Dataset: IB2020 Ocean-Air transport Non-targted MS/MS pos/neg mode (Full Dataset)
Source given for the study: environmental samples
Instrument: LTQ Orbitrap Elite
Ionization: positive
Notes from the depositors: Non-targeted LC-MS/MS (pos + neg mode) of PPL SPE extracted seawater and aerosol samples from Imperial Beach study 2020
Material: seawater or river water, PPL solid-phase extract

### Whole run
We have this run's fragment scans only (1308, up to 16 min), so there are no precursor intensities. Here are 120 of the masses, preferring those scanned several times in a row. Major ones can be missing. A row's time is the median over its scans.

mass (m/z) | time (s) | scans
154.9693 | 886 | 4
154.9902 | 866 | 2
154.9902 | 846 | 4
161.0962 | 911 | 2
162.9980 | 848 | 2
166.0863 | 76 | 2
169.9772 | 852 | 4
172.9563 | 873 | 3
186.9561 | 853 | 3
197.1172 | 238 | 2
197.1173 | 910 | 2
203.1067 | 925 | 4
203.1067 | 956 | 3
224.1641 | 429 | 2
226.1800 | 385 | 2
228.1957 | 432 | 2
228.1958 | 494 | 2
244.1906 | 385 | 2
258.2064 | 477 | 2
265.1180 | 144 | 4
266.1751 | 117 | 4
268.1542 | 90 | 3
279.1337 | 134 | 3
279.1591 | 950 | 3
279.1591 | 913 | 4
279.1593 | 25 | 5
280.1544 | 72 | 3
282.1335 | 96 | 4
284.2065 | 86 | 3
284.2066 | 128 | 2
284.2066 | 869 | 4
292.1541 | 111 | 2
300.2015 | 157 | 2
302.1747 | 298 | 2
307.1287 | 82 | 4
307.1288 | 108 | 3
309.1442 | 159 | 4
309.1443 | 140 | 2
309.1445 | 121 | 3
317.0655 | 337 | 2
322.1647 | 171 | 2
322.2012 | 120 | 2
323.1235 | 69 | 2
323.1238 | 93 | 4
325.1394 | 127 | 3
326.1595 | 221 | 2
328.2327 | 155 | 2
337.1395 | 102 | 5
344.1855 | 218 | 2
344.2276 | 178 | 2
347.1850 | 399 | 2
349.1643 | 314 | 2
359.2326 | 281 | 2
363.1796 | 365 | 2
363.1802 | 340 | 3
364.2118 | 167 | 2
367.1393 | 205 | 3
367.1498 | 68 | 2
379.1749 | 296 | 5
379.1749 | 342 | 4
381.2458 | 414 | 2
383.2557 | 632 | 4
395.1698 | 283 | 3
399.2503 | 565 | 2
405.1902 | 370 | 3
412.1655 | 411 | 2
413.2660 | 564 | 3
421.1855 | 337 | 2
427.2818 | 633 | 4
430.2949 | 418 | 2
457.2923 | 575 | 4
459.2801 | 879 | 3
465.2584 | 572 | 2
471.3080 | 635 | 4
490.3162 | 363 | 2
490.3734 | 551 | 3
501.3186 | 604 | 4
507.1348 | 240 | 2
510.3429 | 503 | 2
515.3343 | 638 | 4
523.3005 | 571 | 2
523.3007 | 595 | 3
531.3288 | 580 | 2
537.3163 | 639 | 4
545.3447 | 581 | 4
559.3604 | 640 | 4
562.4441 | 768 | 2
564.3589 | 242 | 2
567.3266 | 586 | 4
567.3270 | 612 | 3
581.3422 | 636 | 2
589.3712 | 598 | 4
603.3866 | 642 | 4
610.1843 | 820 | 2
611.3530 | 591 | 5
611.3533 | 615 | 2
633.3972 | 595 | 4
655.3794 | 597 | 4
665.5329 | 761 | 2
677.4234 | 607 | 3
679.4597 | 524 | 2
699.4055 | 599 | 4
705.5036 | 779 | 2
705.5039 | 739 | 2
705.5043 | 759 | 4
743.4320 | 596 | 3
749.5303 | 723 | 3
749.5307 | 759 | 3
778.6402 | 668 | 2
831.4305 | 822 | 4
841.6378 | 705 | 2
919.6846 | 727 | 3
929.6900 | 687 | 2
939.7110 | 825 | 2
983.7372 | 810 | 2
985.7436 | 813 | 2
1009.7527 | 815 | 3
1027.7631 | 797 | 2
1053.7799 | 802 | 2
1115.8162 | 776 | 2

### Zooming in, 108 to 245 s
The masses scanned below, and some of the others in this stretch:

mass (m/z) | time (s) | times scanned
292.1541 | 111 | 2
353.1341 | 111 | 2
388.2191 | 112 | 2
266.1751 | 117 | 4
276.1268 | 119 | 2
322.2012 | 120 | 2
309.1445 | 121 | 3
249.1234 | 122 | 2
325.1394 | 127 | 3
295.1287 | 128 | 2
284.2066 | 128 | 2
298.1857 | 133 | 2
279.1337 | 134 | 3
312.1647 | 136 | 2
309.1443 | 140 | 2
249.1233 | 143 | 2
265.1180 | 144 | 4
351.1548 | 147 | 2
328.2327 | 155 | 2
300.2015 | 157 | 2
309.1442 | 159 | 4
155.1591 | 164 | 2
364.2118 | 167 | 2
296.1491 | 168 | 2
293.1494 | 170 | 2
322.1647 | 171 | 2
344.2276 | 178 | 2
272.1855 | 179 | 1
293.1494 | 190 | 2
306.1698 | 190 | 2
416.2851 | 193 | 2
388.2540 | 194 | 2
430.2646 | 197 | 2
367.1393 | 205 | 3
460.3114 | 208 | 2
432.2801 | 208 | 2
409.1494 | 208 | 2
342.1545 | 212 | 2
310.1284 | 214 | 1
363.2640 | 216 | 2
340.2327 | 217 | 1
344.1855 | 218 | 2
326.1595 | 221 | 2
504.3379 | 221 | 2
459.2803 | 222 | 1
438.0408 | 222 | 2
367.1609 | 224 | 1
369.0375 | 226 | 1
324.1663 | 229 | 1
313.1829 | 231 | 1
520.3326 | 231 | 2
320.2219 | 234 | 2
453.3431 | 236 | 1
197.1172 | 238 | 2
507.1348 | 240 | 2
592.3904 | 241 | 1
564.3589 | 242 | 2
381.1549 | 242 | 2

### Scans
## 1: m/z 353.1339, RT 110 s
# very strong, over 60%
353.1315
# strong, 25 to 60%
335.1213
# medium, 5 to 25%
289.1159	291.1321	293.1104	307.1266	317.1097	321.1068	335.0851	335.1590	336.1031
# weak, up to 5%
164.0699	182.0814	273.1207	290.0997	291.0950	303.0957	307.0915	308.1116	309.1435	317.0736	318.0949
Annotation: C16H21N2O7+ fits the precursor's mass; [M+H]+ of C16H20N2O7. Structure not assigned.
Assigned peaks:
- m/z 164.0699 C9H10NO2+ (loss of C7H11NO5)
- m/z 289.1159 C15H17N2O4+ (loss of CH2O2 + H2O)
- m/z 290.0997 C15H16NO5+ (loss of CH5NO2)
- m/z 291.0950 C14H15N2O5+ (loss of C2H6O2)
- m/z 291.1321 C15H19N2O4+ (loss of CH2O3)
- m/z 303.0957 C15H15N2O5+
- m/z 307.0915 C14H15N2O6+ (loss of C2H6O)
- m/z 307.1266 C15H19N2O5+ (loss of CH2O2)
- m/z 308.1116 C15H18NO6+ (loss of CH3NO)
- m/z 309.1435 C15H21N2O5+ (loss of CO2)
- m/z 318.0949 C16H16NO6+ (loss of H2O + NH3)
- m/z 321.1068 C15H17N2O6+ (loss of CH4O)
- m/z 335.1213 C16H19N2O6+ (loss of H2O)
- m/z 353.1315 C16H21N2O7+ (precursor)

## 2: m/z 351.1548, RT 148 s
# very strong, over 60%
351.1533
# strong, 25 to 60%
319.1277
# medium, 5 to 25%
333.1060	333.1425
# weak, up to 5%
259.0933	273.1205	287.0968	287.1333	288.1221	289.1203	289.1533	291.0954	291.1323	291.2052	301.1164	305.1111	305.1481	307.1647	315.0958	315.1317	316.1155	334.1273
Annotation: Best ion formula, uncertain: C17H23N2O6+.
Assigned peaks:
- m/z 291.1323 C15H19N2O4+ (loss of C2H4O2)
- m/z 301.1164 C16H17N2O4+
- m/z 305.1111 C15H17N2O5+ (loss of C2H6O)
- m/z 305.1481 C16H21N2O4+ (loss of CH2O2)
- m/z 315.1317 C17H19N2O4+ (loss of 2 H2O)
- m/z 319.1277 C16H19N2O5+ (loss of CH4O)
- m/z 333.1425 C17H21N2O5+ (loss of H2O)
- m/z 351.1533 C17H23N2O6+ (precursor)

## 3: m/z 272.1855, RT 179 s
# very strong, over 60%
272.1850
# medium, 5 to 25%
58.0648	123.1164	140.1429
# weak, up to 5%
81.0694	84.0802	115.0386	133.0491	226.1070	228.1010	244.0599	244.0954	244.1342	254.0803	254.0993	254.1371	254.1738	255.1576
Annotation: C14H26NO4+; most likely C14H25NO4 as [M+H]+. No structure assigned. Class: Fatty Acyls.
Assigned peaks:
- m/z 58.0648 C3H8N+
- m/z 81.0694 C6H9+ (loss of C8H17NO4)
- m/z 84.0802 C5H10N+ (loss of C9H16O4)
- m/z 115.0386 C5H7O3+ (loss of C9H19NO)
- m/z 123.1164 C9H15+ (loss of C5H11NO4)
- m/z 133.0491 C5H9O4+ (loss of C9H17N)
- m/z 140.1429 C9H18N+ (loss of C5H8O4)
- m/z 254.1738 C14H24NO3+ (loss of H2O)
- m/z 255.1576 C14H23O4+ (loss of NH3)
- m/z 272.1850 C14H26NO4+ (precursor)
Possible structures for C14H25NO4 [M+H]+ (probability):
- COC(=O)CCC(=O)OC1CC(C)(C)NC(C)(C)C1 (25%)
- CC1(C)CC(OC(=O)CCCC(=O)O)CC(C)(C)N1 (23%)
- CC(CC(=O)OC1CC(C)(C)NC(C)(C)C1)C(=O)O (4%)
- not listed (48%)

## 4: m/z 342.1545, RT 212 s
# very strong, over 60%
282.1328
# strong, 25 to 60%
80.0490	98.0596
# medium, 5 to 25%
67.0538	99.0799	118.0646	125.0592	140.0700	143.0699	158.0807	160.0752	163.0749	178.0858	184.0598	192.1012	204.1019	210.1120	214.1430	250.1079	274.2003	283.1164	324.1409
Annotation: Composition C16H24NO7+; not identified further.
Assigned peaks:
- m/z 67.0538 C5H7+
- m/z 80.0490 C5H6N+
- m/z 98.0596 C5H8NO+
- m/z 99.0799 C6H11O+
- m/z 118.0646 C8H8N+
- m/z 125.0592 C7H9O2+
- m/z 140.0700 C7H10NO2+
- m/z 143.0699 C7H11O3+ (loss of C9H13NO4)
- m/z 158.0807 C7H12NO3+ (loss of C9H12O4)
- m/z 160.0752 C10H10NO+ (loss of C6H14O6)
- m/z 163.0749 C10H11O2+ (loss of C6H13NO5)
- m/z 178.0858 C10H12NO2+ (loss of C6H12O5)
- m/z 184.0598 C8H10NO4+ (loss of C8H14O3)
- m/z 192.1012 C11H14NO2+ (loss of C5H10O5)
- m/z 204.1019 C12H14NO2+ (loss of C4H10O5)
- m/z 210.1120 C11H16NO3+ (loss of C5H8O4)
- m/z 214.1430 C11H20NO3+ (loss of C5H4O4)
- m/z 282.1328 C14H20NO5+ (loss of C2H4O2)
- m/z 283.1164 C14H19O6+ (loss of C2H5NO)

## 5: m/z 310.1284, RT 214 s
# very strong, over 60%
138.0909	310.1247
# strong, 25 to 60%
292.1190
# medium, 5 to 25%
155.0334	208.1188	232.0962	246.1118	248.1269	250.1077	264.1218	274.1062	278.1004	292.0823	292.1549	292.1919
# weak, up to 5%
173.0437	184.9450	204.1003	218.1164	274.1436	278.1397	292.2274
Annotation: Losses from the precursor: CH4O to 278.1004, 2 H2O to 274.1062, CH2O2 to 264.1218, CH2O2 + H2O to 246.1118. Low-mass fragments fit 173.0437 C7H9O5+, 155.0334 C7H7O4+, 138.0909 C8H12NO+. No confident formula. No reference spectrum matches.

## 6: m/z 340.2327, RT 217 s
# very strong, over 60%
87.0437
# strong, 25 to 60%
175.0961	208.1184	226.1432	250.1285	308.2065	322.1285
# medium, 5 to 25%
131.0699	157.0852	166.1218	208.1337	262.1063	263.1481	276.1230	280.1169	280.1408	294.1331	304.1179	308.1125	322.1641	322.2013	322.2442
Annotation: Best ion formula, uncertain: C15H34NO7+. A better scan would help confirm this.
Assigned peaks:
- m/z 87.0437 C4H7O2+
- m/z 131.0699 C6H11O3+
- m/z 157.0852 C8H13O3+
- m/z 166.1218 C10H16NO+
- m/z 175.0961 C8H15O4+
- m/z 226.1432 C12H20NO3+
- m/z 263.1481 C12H23O6+
- m/z 308.2065 C14H30NO6+ (loss of CH4O)

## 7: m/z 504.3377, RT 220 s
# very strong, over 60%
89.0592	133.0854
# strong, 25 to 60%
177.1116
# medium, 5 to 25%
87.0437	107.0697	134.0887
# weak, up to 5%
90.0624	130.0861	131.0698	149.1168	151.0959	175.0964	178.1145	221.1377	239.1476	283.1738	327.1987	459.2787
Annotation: [M+NH4]+ of C22H46O11; best candidate, uncertain: CCOCCOCCOCCOCCOCCOCCOCCOCCOCCOCCO. Class: Organooxygen compounds.
Assigned peaks:
- m/z 87.0437 C4H7O2+
- m/z 89.0592 C4H9O2+
- m/z 107.0697 C4H11O3+
- m/z 133.0854 C6H13O3+
- m/z 177.1116 C8H17O4+
Possible structures for C22H46O11 [M+NH4]+ (probability):
- CCOCCOCCOCCOCCOCCOCCOCCOCCOCCOCCO (64%)
- OCCOCCOCCOCCOCCCCOCCOCCOCCOCCOCCO (3%)
- not listed (33%)

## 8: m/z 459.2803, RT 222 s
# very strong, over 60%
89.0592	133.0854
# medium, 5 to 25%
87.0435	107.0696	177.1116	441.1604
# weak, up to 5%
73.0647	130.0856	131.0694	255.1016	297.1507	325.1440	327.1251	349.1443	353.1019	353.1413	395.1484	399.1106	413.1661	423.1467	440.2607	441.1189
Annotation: [M+H]+ of C20H42O11; best candidate, uncertain: decaethylene glycol, OCCOCCOCCOCCOCCOCCOCCOCCOCCOCCO. Class: Organooxygen compounds.
Assigned peaks:
- m/z 87.0435 C4H7O2+
- m/z 89.0592 C4H9O2+
- m/z 107.0696 C4H11O3+
- m/z 133.0854 C6H13O3+
- m/z 177.1116 C8H17O4+
Possible structures for C20H42O11 [M+H]+ (probability):
- decaethylene glycol, OCCOCCOCCOCCOCCOCCOCCOCCOCCOCCO (70%)
- not listed (30%)

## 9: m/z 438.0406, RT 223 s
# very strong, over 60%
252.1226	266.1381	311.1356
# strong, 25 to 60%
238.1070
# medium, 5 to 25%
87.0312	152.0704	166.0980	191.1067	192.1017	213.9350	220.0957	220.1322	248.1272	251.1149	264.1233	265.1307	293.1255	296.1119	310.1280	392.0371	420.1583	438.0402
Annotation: Low-mass fragments fit 152.0704 C8H10NO2+. No confident formula. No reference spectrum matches.

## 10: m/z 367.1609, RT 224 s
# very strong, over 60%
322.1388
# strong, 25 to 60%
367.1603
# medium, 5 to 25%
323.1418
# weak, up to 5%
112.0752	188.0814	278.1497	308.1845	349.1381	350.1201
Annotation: Best ion formula, uncertain: C16H23N4O6+.
Assigned peaks:
- m/z 322.1388 C15H20N3O5+ (loss of CH3NO)
- m/z 367.1603 C16H23N4O6+ (precursor)

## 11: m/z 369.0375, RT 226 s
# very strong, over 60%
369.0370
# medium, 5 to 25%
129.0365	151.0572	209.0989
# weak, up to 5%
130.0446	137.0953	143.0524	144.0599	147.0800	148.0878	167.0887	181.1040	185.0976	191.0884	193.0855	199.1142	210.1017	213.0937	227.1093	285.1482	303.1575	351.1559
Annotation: Formula candidates: C16H18O4PS2+, score 0.38. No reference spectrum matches.

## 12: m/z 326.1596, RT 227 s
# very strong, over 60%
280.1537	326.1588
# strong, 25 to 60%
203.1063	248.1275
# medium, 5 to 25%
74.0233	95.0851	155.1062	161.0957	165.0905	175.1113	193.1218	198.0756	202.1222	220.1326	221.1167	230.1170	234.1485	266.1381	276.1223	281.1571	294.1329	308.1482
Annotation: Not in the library, but it fragments like 3-Pyrrolidineacetic acid, 2-carboxy-4-[(1Z,3E,5R)-5-carboxy-1-methyl-1,3-hexadien-1-yl]-, (2S,3S,4S)- (CC(=CC=CC(C)C(=O)O)C1CNC(C(=O)O)C1CC(=O)O) offset by +14.0157 = +CH2. Likely C16H23NO6, observed as [M+H]+. Treat the relationship as a lead only.
Assigned peaks:
- m/z 95.0851 C7H11+
- m/z 155.1062 C9H15O2+ (loss of C7H9NO4)
- m/z 161.0957 C11H13O+ (loss of C5H11NO5)
- m/z 165.0905 C10H13O2+ (loss of C6H11NO4)
- m/z 175.1113 C12H15O+ (loss of C4H9NO5)
- m/z 193.1218 C12H17O2+ (loss of C4H7NO4)
- m/z 198.0756 C9H12NO4+ (loss of C7H12O2)
- m/z 202.1222 C13H16NO+ (loss of C3H8O5)
- m/z 203.1063 C13H15O2+ (loss of C3H9NO4)
- m/z 220.1326 C13H18NO2+ (loss of C3H6O4)
- m/z 221.1167 C13H17O3+ (loss of C3H7NO3)
- m/z 230.1170 C14H16NO2+
- m/z 234.1485 C14H20NO2+ (loss of C2H4O4)
- m/z 248.1275 C14H18NO3+ (loss of C2H6O3)
- m/z 266.1381 C14H20NO4+ (loss of C2H4O2)
- m/z 276.1223 C15H18NO4+
- m/z 280.1537 C15H22NO4+ (loss of CH2O2)
- m/z 294.1329 C15H20NO5+ (loss of CH4O)
- m/z 308.1482 C16H22NO5+ (loss of H2O)
- m/z 326.1588 C16H24NO6+ (precursor)

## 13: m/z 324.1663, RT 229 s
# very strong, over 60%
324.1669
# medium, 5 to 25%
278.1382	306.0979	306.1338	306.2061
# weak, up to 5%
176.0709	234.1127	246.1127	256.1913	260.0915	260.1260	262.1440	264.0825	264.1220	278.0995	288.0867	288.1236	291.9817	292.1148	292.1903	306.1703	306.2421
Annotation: No confident formula. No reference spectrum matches.

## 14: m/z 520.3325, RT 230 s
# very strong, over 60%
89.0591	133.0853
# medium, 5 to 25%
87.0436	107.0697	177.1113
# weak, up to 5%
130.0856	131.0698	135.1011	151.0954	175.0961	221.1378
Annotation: Neutral formula C22H46O12 ([M+NH4]+); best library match undecaethylene glycol, SMILES C(COCCO)OCCOCCOCCOCCOCCOCCOCCOCCOCCO. Stereochemistry is not determined.
Assigned peaks:
- m/z 87.0436 C4H7O2+
- m/z 89.0591 C4H9O2+ (piece *CCOCCO)
- m/z 131.0698 C6H11O3+
- m/z 133.0853 C6H13O3+ (piece *CCOCCOCCO)
- m/z 175.0961 C8H15O4+
- m/z 177.1113 C8H17O4+ (piece *CCOCCOCCOCCO)
- m/z 221.1378 C10H21O5+ (piece *CCOCCOCCOCCOCCO)

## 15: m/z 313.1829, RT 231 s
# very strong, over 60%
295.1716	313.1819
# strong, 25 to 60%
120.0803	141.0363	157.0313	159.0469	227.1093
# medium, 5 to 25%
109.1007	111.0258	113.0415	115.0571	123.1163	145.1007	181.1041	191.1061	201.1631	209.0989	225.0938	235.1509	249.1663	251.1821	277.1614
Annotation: Losses from the precursor: H2O to 295.1716, 2 H2O to 277.1614, CH2O2 + H2O to 249.1663. Low-mass fragments fit 123.1163 C9H15+, 109.1007 C8H13+. No confident formula. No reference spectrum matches.

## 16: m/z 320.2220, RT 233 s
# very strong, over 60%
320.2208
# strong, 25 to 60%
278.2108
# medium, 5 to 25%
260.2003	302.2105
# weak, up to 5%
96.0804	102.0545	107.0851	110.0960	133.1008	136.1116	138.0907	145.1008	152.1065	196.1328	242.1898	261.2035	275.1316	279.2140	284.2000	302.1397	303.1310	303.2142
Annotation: C19H30NO3+; most likely C19H29NO3 as [M+H]+. No structure assigned.
Assigned peaks:
- m/z 110.0960 C7H12N+
- m/z 133.1008 C10H13+ (loss of C9H17NO3)
- m/z 136.1116 C9H14N+ (loss of C10H16O3)
- m/z 152.1065 C9H14NO+ (loss of C10H16O2)
- m/z 242.1898 C17H24N+ (loss of C2H6O3)
- m/z 260.2003 C17H26NO+ (loss of C2H4O2)
- m/z 278.2108 C17H28NO2+ (loss of C2H2O)
- m/z 284.2000 C19H26NO+ (loss of 2 H2O)
- m/z 302.2105 C19H28NO2+ (loss of H2O)
- m/z 320.2208 C19H30NO3+ (precursor)

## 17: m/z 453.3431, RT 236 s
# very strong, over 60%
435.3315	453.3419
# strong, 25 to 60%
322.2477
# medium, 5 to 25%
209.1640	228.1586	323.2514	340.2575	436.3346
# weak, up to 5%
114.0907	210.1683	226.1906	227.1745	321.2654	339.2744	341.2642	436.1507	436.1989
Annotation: [M+H]+ of C24H44N4O4; best candidate, uncertain: O=C1CCCCCNC(=O)CCCCCNC(=O)CCCCCNC(=O)CCCCCN1. Class: Lactams.
Assigned peaks:
- m/z 209.1640 C12H21N2O+
- m/z 228.1586 C12H22NO3+
- m/z 322.2477 C18H32N3O2+ (loss of C6H13NO2)
- m/z 340.2575 C18H34N3O3+ (loss of C6H11NO)
- m/z 435.3315 C24H43N4O3+ (loss of H2O)
- m/z 453.3419 C24H45N4O4+ (precursor)
Possible structures for C24H44N4O4 [M+H]+ (probability):
- O=C1CCCCCNC(=O)CCCCCNC(=O)CCCCCNC(=O)CCCCCN1 (65%)
- not listed (35%)

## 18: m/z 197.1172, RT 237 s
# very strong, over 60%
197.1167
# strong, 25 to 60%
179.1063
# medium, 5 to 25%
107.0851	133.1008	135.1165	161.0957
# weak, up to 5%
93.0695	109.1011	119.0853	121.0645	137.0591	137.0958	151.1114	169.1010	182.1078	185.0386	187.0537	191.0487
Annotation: Loliolide, C11H16O3, [M+H]+, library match (level 2). SMILES CC1(C)CC(O)CC2(C)OC(=O)C=C12 Isomers are not excluded. Class: Organoheterocyclic compounds / Benzofurans.
Assigned peaks:
- m/z 93.0695 C7H9+ (loss of C4H8O3)
- m/z 107.0851 C8H11+ (loss of C3H6O3)
- m/z 109.1011 C8H13+ (loss of C3H4O3)
- m/z 119.0853 C9H11+ (loss of C2H6O3)
- m/z 121.0645 C8H9O+ (loss of C3H8O2)
- m/z 133.1008 C10H13+ (loss of CH2O2 + H2O)
- m/z 135.1165 C10H15+ (loss of CH2O3)
- m/z 137.0591 C8H9O2+ (loss of C3H8O)
- m/z 137.0958 C9H13O+ (loss of C2H4O2)
- m/z 151.1114 C10H15O+ (loss of CH2O2)
- m/z 161.0957 C11H13O+ (loss of 2 H2O)
- m/z 179.1063 C11H15O2+ (loss of H2O)
- m/z 197.1167 C11H17O3+ (precursor)

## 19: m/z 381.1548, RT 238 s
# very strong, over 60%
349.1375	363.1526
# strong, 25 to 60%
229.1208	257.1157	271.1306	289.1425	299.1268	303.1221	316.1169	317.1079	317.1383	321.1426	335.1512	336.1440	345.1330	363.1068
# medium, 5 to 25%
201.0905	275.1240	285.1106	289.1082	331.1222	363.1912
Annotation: Losses from the precursor: 2 H2O to 345.1330, CH2O2 + H2O to 317.1383, C6H12O6 to 201.0905. No confident formula. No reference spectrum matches.

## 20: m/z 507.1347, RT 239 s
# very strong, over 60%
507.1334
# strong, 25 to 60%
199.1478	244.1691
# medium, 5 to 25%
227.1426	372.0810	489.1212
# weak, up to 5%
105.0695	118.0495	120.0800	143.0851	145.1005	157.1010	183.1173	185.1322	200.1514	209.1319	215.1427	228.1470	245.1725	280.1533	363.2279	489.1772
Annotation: Losses from the precursor: H2O to 489.1212. Low-mass fragments fit 157.1010 C12H13+, 143.0851 C11H11+, 118.0495 C4H8NO3+. Formula candidates: C17H29N2NaO12P+, score 0.11. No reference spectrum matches.

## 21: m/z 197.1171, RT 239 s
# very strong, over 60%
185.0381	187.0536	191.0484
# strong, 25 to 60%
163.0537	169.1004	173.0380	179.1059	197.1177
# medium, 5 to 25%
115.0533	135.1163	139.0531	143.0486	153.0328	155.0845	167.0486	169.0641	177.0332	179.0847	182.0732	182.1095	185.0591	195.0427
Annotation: Composition C11H17O3+; not identified further. A better scan would help confirm this.

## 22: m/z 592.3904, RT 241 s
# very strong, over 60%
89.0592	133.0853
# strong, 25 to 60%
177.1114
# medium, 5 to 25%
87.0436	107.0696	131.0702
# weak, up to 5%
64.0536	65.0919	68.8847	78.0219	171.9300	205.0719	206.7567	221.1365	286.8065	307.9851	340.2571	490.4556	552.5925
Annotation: C26H58NO13+; most likely C26H54O13 as [M+NH4]+. No structure assigned.
Assigned peaks:
- m/z 87.0436 C4H7O2+
- m/z 89.0592 C4H9O2+
- m/z 107.0696 C4H11O3+
- m/z 131.0702 C6H11O3+
- m/z 133.0853 C6H13O3+
- m/z 177.1114 C8H17O4+
Possible structures for C26H54O13 [M+NH4]+ (probability):
- CCOCCOCCOCCOCCOCCOCCOCCOCCOCCOCCOCCOCCO (43%)
- OCCOCCOCCOCCOCCOCCCCOCCOCCOCCOCCOCCOCCO (5%)
- not listed (52%)

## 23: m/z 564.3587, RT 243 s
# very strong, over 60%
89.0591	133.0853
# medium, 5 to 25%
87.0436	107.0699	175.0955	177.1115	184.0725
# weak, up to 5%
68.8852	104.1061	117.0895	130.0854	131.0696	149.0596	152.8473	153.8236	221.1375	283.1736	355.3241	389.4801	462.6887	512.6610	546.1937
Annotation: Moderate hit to dodecaethylene glycol, OCCOCCOCCOCCOCCOCCOCCOCCOCCOCCOCCOCCO; C24H50O13 as [M+NH4]+. The formula is firmer than the structure.
Assigned peaks:
- m/z 87.0436 C4H7O2+
- m/z 89.0591 C4H9O2+
- m/z 117.0895 C6H13O2+
- m/z 131.0696 C6H11O3+
- m/z 133.0853 C6H13O3+
- m/z 175.0955 C8H15O4+
- m/z 177.1115 C8H17O4+
- m/z 221.1375 C10H21O5+

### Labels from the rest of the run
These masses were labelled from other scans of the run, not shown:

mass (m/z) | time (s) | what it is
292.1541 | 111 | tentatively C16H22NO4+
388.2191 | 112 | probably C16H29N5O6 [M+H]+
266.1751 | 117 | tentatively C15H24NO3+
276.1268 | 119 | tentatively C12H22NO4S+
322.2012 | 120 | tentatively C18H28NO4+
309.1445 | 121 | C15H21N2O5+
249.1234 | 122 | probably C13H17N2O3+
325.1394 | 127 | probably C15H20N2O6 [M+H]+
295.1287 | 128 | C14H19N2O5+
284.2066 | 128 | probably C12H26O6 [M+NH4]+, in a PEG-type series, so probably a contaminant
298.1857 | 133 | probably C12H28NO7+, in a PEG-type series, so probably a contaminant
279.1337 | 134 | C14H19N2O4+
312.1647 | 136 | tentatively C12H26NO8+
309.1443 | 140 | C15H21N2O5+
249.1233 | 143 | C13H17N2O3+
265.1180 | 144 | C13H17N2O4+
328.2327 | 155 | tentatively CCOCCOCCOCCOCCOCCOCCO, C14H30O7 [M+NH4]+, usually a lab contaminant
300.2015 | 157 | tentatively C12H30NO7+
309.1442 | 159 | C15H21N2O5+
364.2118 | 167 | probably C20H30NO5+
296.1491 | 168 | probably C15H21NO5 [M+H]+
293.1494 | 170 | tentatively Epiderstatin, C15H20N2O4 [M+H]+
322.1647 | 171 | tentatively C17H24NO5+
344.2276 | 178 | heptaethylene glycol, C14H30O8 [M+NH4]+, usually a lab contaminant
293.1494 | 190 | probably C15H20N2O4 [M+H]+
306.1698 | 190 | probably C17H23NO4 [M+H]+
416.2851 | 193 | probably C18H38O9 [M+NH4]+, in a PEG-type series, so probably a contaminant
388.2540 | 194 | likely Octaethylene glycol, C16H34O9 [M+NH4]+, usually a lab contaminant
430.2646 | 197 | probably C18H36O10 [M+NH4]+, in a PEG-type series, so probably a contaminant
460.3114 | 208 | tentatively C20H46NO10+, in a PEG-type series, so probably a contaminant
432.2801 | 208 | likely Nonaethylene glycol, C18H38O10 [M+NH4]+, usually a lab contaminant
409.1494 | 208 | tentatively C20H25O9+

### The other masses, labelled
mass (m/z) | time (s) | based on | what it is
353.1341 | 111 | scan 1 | probably C16H20N2O7 [M+H]+
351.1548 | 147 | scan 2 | tentatively C17H23N2O6+
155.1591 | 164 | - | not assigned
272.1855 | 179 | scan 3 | probably C14H25NO4 [M+H]+
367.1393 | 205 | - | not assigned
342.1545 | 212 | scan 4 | C16H24NO7+
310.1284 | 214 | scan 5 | not assigned
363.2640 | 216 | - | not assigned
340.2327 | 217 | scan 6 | tentatively C15H34NO7+
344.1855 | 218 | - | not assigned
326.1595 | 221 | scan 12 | probably C16H23NO6 [M+H]+
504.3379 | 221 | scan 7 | tentatively CCOCCOCCOCCOCCOCCOCCOCCOCCOCCOCCO, C22H46O11 [M+NH4]+, usually a lab contaminant
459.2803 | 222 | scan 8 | tentatively decaethylene glycol, C20H42O11 [M+H]+, usually a lab contaminant
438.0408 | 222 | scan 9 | not assigned
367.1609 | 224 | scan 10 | tentatively C16H23N4O6+
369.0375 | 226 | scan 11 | not assigned
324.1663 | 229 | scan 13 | not assigned
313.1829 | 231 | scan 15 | not assigned
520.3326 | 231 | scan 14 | putatively undecaethylene glycol, C22H46O12 [M+NH4]+, usually a lab contaminant
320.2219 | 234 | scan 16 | probably C19H29NO3 [M+H]+
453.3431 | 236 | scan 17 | tentatively O=C1CCCCCNC(=O)CCCCCNC(=O)CCCCCNC(=O)CCCCCN1, C24H44N4O4 [M+H]+, usually a lab contaminant
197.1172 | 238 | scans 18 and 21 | putatively Loliolide, C11H16O3 [M+H]+
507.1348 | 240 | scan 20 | not assigned
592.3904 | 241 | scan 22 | probably C26H54O13 [M+NH4]+, in a PEG-type series, so probably a contaminant
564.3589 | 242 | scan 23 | tentatively dodecaethylene glycol or an isomer, C24H50O13 [M+NH4]+, usually a lab contaminant
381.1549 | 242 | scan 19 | not assigned